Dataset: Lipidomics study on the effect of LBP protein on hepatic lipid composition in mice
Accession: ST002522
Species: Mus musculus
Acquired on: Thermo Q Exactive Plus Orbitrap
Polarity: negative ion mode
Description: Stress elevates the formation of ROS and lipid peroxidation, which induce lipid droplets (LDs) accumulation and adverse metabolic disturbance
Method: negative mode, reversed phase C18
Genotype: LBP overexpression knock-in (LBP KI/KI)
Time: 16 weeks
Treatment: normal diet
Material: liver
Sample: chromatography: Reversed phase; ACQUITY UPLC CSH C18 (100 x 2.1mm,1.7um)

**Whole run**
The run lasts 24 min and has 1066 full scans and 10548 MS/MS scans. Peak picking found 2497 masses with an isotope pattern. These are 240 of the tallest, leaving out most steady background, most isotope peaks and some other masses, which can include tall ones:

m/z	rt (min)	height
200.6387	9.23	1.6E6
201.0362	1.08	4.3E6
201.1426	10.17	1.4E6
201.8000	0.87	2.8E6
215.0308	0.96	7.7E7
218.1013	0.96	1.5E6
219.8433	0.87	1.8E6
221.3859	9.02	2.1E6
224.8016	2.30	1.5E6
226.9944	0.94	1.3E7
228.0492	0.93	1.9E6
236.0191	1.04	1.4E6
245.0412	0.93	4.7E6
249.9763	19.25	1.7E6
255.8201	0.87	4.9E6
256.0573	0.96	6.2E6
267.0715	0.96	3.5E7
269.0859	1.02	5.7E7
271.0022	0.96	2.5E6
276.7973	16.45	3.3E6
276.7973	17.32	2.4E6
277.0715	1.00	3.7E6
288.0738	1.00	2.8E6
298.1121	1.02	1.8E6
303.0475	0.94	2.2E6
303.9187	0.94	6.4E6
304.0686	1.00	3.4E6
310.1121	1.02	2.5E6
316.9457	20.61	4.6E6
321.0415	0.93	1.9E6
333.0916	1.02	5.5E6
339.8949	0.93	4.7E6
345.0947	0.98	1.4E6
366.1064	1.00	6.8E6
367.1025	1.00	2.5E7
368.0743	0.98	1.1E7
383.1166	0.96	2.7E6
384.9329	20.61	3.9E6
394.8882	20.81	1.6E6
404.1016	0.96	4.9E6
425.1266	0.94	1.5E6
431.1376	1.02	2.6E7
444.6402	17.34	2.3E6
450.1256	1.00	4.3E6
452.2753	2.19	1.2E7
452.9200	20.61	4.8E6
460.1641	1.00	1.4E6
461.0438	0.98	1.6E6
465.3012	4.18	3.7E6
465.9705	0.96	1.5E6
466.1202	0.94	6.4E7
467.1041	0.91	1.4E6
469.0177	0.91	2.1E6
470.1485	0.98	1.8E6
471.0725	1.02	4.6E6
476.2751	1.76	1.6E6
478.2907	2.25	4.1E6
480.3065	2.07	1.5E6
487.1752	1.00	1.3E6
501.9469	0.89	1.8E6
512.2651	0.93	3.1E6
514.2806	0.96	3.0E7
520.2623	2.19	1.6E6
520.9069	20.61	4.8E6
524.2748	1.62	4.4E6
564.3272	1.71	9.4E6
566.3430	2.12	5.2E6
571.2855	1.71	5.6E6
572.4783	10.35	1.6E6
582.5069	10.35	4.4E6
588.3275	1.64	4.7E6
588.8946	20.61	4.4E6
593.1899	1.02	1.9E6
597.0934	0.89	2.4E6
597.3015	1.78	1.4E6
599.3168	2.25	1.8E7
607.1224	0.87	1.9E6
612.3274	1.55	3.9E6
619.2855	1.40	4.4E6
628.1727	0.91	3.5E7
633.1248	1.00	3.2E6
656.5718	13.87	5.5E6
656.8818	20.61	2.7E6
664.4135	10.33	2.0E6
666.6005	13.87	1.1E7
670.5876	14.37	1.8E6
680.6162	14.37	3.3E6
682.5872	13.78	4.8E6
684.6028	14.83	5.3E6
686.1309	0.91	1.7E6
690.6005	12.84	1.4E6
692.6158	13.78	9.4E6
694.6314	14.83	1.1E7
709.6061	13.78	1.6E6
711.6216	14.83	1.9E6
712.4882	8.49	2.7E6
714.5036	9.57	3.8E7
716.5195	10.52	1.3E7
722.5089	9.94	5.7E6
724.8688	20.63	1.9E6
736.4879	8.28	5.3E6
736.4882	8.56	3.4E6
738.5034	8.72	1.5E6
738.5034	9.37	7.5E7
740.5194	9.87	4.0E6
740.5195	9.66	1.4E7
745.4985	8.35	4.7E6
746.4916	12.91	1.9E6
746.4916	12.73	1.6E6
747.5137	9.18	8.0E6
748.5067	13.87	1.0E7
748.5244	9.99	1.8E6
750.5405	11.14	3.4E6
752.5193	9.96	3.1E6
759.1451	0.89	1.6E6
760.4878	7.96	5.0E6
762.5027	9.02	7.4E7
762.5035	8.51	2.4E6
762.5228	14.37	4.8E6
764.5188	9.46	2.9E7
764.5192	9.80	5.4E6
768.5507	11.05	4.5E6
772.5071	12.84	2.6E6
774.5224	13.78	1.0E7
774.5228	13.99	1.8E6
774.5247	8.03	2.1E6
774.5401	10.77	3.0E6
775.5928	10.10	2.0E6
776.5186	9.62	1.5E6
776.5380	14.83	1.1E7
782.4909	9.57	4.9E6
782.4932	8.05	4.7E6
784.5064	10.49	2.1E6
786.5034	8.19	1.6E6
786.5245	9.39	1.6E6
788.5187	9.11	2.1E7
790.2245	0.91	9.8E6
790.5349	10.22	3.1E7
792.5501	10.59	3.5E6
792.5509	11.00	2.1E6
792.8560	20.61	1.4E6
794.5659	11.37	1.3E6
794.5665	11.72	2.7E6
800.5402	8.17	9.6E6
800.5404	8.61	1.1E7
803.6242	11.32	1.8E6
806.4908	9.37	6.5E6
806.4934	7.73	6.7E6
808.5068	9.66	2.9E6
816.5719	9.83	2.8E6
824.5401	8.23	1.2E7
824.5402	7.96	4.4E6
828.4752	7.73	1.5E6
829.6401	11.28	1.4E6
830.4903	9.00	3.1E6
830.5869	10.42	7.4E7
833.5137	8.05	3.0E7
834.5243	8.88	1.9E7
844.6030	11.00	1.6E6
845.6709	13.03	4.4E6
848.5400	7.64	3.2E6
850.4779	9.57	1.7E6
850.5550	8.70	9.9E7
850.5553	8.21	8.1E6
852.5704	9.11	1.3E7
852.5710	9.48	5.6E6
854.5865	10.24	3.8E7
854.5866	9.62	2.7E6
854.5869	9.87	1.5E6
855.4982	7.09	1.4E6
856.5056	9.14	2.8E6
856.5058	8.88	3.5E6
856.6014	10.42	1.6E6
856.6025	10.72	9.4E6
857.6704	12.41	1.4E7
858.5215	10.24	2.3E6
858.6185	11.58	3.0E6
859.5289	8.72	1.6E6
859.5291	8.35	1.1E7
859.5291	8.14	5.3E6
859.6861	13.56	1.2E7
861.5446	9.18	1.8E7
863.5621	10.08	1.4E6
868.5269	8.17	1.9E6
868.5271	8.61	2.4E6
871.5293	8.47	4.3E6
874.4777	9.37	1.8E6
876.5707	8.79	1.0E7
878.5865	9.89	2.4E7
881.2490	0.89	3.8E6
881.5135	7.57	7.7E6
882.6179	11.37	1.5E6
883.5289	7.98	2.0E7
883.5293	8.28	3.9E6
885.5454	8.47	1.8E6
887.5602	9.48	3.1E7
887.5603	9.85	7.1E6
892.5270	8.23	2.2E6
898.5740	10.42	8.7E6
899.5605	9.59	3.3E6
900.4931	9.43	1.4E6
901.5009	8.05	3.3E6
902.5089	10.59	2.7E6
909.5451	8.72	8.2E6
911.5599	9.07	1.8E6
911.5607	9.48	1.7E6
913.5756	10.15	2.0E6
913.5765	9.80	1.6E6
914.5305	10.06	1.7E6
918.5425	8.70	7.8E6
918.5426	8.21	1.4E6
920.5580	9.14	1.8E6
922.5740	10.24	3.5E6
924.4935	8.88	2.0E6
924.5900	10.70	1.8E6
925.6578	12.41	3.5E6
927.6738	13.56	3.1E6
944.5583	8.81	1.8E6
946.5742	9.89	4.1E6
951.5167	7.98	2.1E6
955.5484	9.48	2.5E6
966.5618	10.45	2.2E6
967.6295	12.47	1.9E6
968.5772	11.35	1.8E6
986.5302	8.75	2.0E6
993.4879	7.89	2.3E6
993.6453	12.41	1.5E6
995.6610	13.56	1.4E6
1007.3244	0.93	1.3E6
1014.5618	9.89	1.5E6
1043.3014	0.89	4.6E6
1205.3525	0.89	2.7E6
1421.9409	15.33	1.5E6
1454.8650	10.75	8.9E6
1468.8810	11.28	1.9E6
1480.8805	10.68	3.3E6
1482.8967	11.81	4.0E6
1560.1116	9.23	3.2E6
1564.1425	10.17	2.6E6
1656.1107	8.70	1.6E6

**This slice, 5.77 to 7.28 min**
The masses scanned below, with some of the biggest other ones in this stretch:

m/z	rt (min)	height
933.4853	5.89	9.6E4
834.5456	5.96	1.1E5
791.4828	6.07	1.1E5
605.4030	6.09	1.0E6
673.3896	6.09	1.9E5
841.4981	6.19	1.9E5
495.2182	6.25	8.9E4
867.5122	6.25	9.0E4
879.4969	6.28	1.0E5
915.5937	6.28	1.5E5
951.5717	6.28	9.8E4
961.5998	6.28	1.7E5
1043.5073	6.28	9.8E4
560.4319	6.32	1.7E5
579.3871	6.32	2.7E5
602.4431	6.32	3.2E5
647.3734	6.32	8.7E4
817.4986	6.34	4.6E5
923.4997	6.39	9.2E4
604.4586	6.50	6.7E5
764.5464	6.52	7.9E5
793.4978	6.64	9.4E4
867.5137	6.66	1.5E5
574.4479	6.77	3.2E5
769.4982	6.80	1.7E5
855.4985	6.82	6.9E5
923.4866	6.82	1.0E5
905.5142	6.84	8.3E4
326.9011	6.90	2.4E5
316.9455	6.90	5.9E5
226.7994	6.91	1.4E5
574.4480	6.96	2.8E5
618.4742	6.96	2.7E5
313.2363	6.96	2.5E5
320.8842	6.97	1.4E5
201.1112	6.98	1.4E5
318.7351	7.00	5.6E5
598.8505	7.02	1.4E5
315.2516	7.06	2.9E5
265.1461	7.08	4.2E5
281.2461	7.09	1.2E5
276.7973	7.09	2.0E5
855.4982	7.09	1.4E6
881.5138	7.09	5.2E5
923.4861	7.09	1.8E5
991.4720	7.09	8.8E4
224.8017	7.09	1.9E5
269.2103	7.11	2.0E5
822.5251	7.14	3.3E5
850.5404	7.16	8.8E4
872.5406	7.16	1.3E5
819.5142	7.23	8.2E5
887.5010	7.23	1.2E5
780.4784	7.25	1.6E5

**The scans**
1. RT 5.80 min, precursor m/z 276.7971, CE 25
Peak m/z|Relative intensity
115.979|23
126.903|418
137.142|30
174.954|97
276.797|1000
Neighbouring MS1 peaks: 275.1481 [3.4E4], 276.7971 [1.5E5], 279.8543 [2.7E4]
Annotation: Reads as inorganic or metal-containing ion. Estimated probability 0.65.

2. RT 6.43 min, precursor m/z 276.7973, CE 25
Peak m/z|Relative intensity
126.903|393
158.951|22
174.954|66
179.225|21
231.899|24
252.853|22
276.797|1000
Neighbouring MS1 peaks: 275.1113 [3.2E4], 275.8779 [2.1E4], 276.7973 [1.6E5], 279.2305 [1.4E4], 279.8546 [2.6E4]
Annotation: Reads as inorganic or metal-containing ion. A better scan would help confirm this. Estimated probability 0.78.

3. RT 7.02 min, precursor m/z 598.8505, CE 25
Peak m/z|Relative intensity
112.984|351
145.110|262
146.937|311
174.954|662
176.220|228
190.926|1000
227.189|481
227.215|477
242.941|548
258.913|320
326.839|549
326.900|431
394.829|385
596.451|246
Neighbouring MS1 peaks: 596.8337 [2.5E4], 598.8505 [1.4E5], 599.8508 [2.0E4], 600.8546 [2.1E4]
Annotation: Reads as inorganic or metal-containing ion. Estimated probability 0.80.

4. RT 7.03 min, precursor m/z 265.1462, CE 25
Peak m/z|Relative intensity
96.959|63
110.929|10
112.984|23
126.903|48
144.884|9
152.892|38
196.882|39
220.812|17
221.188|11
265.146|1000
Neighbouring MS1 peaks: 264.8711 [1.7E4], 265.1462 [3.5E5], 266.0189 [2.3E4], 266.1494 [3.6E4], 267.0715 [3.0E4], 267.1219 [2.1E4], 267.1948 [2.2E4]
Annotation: Reads as inorganic or metal-containing ion. Estimated probability 0.80.

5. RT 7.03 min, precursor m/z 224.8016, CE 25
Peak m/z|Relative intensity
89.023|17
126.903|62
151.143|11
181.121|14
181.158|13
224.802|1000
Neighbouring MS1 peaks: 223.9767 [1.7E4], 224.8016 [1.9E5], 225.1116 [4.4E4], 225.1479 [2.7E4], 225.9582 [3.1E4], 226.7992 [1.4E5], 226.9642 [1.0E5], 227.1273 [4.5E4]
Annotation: Reads as inorganic or metal-containing ion. A better scan would help confirm this. Estimated probability 0.78.

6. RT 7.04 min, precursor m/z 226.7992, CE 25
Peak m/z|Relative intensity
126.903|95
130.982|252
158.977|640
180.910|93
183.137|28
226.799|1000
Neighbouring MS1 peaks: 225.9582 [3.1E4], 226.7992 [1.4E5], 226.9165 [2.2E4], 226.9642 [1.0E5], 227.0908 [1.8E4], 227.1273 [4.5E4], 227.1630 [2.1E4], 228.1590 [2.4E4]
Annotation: Reads as inorganic or metal-containing ion. Estimated probability 0.80. The spectrum may be mixed.

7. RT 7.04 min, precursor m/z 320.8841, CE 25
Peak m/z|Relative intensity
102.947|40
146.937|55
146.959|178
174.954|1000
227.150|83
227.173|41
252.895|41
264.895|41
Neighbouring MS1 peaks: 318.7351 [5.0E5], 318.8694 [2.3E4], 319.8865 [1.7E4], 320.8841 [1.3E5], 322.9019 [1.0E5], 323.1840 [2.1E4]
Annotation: Reads as inorganic or metal-containing ion. Estimated probability 0.80.

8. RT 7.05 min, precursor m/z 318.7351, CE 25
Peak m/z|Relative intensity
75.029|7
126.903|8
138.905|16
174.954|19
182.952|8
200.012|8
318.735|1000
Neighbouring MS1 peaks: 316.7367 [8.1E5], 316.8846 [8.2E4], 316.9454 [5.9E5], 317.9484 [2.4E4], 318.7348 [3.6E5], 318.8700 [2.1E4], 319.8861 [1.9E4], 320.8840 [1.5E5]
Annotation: Reads as inorganic or metal-containing ion. Estimated probability 0.80.

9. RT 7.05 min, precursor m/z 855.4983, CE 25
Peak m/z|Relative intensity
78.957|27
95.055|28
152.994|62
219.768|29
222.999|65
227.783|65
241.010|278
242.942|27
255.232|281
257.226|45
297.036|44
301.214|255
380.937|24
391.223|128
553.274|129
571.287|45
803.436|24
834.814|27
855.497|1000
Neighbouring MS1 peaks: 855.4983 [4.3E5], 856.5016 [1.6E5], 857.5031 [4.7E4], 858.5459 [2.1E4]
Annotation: PI 16:0_20:5, C45H77O13P, [M-H]-; phosphatidylinositol by its class-specific fragments. Chain lengths come from the fragments; sn-positions and double-bond positions are open.
Fragment ions: 152.994: C3H6O5P-; 222.999: C6H8O7P-; 241.010: C6H10O8P-; 255.232: C16H31O2-; 257.226: C19H29-; 297.036: C9H14O9P-; 301.214: C20H29O2-; 553.274: C25H46O11P-; 855.497: precursor

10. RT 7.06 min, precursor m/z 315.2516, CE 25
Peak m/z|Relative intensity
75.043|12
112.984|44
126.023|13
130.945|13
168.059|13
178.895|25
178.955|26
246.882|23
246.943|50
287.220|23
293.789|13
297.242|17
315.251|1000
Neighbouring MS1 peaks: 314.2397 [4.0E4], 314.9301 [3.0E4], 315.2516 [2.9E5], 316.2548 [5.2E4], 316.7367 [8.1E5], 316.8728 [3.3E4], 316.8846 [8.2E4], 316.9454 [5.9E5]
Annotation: Best ion formula, uncertain: C18H35O4-. A better scan would help confirm this.

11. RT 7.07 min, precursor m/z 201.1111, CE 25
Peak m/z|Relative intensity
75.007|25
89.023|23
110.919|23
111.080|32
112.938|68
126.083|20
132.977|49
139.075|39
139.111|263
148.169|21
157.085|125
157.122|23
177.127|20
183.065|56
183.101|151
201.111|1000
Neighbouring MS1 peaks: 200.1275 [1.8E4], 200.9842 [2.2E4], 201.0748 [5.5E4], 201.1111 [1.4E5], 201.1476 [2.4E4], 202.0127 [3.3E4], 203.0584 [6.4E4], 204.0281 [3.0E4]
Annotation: Best ion formula, uncertain: C10H17O4-. Estimated probability 0.69.
Fragment ions: 89.023: C3H5O3- (loss of C7H12O); 111.080: C7H11O- (loss of C3H6O3); 139.075: C8H11O2- (loss of C2H6O2); 139.111: C9H15O- (loss of CH2O3); 157.085: C8H13O3- (loss of C2H4O); 157.122: C9H17O2- (loss of CO2); 183.101: C10H15O3- (loss of H2O); 201.111: precursor

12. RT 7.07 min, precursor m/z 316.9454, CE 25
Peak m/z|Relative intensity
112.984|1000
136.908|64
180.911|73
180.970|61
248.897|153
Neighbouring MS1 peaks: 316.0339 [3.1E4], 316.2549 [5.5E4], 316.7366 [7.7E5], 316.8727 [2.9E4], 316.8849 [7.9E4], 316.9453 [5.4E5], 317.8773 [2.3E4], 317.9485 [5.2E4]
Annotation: Reads as inorganic or metal-containing ion. Estimated probability 0.80. The spectrum may be mixed.

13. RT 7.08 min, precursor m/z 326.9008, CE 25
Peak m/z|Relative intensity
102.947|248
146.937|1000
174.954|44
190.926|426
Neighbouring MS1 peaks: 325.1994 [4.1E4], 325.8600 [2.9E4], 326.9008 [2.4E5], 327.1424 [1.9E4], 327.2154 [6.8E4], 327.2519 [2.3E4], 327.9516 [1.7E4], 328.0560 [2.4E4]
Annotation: Reads as inorganic or metal-containing ion. Estimated probability 0.80.

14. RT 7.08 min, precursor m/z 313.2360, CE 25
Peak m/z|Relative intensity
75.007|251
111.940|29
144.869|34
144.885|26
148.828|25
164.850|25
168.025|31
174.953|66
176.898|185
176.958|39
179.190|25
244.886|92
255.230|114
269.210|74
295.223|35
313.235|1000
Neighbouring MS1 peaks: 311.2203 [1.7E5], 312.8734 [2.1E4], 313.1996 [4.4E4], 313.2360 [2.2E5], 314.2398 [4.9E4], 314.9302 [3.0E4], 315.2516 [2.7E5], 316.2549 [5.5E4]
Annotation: Best ion formula, uncertain: C18H33O4-.

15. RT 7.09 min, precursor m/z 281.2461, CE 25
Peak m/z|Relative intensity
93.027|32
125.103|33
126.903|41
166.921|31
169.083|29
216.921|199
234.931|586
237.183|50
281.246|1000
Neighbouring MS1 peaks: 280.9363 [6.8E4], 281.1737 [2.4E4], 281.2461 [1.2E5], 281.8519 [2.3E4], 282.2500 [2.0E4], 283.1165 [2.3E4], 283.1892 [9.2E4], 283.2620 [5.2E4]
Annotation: Reads as inorganic or metal-containing ion. Estimated probability 0.80.

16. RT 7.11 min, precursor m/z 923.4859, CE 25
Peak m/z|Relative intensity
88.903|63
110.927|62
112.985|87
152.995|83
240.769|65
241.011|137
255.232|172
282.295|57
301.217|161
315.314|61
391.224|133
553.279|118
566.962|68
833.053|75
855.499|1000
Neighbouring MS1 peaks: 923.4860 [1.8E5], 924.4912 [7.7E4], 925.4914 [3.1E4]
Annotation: Comes out with scan 9, and together they fit one molecule, C45H77O13P, as [M-H]- there and [M-H+HCOONa]- here. A weak lead: PI 36:5, C45H77O13P, [M-H+HCOONa]-. Another ion of the same compound would help confirm this. Estimated probability 0.62.
Fragment ions: 112.985: C2H2NaO4-; 255.232: C16H31O2-; 855.499: C45H76O13P- (loss of CHNaO2)

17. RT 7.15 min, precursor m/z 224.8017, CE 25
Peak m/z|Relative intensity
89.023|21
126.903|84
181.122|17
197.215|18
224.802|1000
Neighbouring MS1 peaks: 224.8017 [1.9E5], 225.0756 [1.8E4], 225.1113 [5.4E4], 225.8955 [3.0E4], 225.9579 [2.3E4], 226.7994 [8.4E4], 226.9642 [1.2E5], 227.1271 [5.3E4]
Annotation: Reads as inorganic or metal-containing ion. A better scan would help confirm this. Estimated probability 0.78.

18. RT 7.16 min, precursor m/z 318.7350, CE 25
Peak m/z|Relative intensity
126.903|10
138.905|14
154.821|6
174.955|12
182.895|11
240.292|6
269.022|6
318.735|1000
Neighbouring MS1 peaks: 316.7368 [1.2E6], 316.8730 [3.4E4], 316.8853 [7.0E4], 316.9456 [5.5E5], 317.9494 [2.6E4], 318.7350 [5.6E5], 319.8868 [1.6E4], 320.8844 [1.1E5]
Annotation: Reads as inorganic or metal-containing ion. Estimated probability 0.80.

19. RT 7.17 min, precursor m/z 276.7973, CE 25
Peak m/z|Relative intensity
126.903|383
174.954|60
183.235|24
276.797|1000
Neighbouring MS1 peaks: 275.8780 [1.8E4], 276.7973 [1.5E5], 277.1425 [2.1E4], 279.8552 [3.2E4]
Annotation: Reads as inorganic or metal-containing ion. A better scan would help confirm this. Estimated probability 0.78.

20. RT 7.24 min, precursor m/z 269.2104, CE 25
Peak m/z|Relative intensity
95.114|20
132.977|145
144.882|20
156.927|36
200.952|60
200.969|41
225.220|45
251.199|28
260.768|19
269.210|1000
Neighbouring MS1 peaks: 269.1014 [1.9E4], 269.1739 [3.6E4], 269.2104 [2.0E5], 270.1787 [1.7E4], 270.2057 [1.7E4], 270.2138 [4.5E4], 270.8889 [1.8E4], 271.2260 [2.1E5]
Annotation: Best ion formula, uncertain: C16H29O3-. A better scan would help confirm this.

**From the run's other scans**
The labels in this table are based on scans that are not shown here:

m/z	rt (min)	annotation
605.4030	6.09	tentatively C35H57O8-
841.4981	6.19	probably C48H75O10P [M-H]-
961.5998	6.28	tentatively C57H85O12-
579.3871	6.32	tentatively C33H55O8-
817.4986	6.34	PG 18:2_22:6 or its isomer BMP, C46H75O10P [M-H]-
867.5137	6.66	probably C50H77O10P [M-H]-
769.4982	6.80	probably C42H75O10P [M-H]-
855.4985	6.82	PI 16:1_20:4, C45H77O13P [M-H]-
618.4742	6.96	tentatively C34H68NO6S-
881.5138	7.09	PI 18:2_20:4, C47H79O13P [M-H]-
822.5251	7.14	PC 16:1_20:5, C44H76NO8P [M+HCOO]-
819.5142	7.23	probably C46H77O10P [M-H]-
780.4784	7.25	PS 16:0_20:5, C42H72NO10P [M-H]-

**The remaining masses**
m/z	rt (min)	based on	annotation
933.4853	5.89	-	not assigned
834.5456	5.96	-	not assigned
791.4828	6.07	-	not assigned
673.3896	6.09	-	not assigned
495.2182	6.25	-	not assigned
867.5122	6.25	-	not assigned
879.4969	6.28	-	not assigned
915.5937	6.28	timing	probably [M-H]- of the molecule that gives 961.5998 (tentatively C56H84O10)
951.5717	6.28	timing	probably [M+Cl]- of the molecule that gives 961.5998 (tentatively C56H84O10)
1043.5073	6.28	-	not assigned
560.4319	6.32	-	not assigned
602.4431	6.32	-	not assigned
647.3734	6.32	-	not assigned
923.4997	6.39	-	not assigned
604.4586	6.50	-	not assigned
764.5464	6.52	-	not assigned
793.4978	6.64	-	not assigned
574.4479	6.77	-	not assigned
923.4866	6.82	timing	probably [M-H+HCOONa]- of the molecule that gives 855.4985 (PI 16:1_20:4)
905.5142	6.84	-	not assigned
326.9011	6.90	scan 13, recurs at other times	probably an inorganic or metal-containing ion (perhaps background, or a peak's tail)
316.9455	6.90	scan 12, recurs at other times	probably an inorganic or metal-containing ion (perhaps background, or a peak's tail)
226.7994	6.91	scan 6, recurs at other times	probably an inorganic or metal-containing ion (perhaps background, or a peak's tail)
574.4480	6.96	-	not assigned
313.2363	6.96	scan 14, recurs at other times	tentatively C18H33O4- (perhaps background, or a peak's tail)
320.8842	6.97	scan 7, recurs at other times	probably an inorganic or metal-containing ion (perhaps background, or a peak's tail)
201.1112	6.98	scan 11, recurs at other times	tentatively C10H17O4- (perhaps background, or a peak's tail)
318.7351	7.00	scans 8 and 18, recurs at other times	probably an inorganic or metal-containing ion (perhaps background, or a peak's tail)
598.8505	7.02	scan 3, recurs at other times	probably an inorganic or metal-containing ion (perhaps background, or a peak's tail)
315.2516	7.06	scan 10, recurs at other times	tentatively C18H35O4- (perhaps background, or a peak's tail)
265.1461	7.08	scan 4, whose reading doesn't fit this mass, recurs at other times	not assigned (perhaps background, or a peak's tail)
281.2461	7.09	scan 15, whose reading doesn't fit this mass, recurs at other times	not assigned (perhaps background, or a peak's tail)
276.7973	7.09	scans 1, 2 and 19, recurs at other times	probably an inorganic or metal-containing ion (perhaps background, or a peak's tail)
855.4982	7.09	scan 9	PI 16:0_20:5, C45H77O13P [M-H]-
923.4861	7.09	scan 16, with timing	probably [M-H+HCOONa]- of the molecule that gives 855.4982 (PI 16:0_20:5)
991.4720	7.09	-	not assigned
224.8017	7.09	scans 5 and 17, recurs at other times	probably an inorganic or metal-containing ion (perhaps background, or a peak's tail)
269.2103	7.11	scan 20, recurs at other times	tentatively C16H29O3- (perhaps background, or a peak's tail)
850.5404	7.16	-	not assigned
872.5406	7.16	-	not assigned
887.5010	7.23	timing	probably [M-H+HCOONa]- of the molecule that gives 819.5142 (C46H77O10P)

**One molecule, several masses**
- At 6.28 min, 3 masses probably come from one molecule, C56H84O10: 961.5998 [M+HCOO]-, 915.5937 [M-H]- and 951.5717 [M+Cl]-.
- At 6.82 min, 2 masses probably come from one molecule, PI 16:1_20:4 (C45H77O13P): 855.4985 [M-H]- and 923.4866 [M-H+HCOONa]-.
- At 7.09 min, 2 masses probably come from one molecule, PI 16:0_20:5 (C45H77O13P): 855.4982 [M-H]- and 923.4861 [M-H+HCOONa]-.
- At 7.23 min, 2 masses probably come from one molecule, C46H77O10P: 819.5142 [M-H]- and 887.5010 [M-H+HCOONa]-.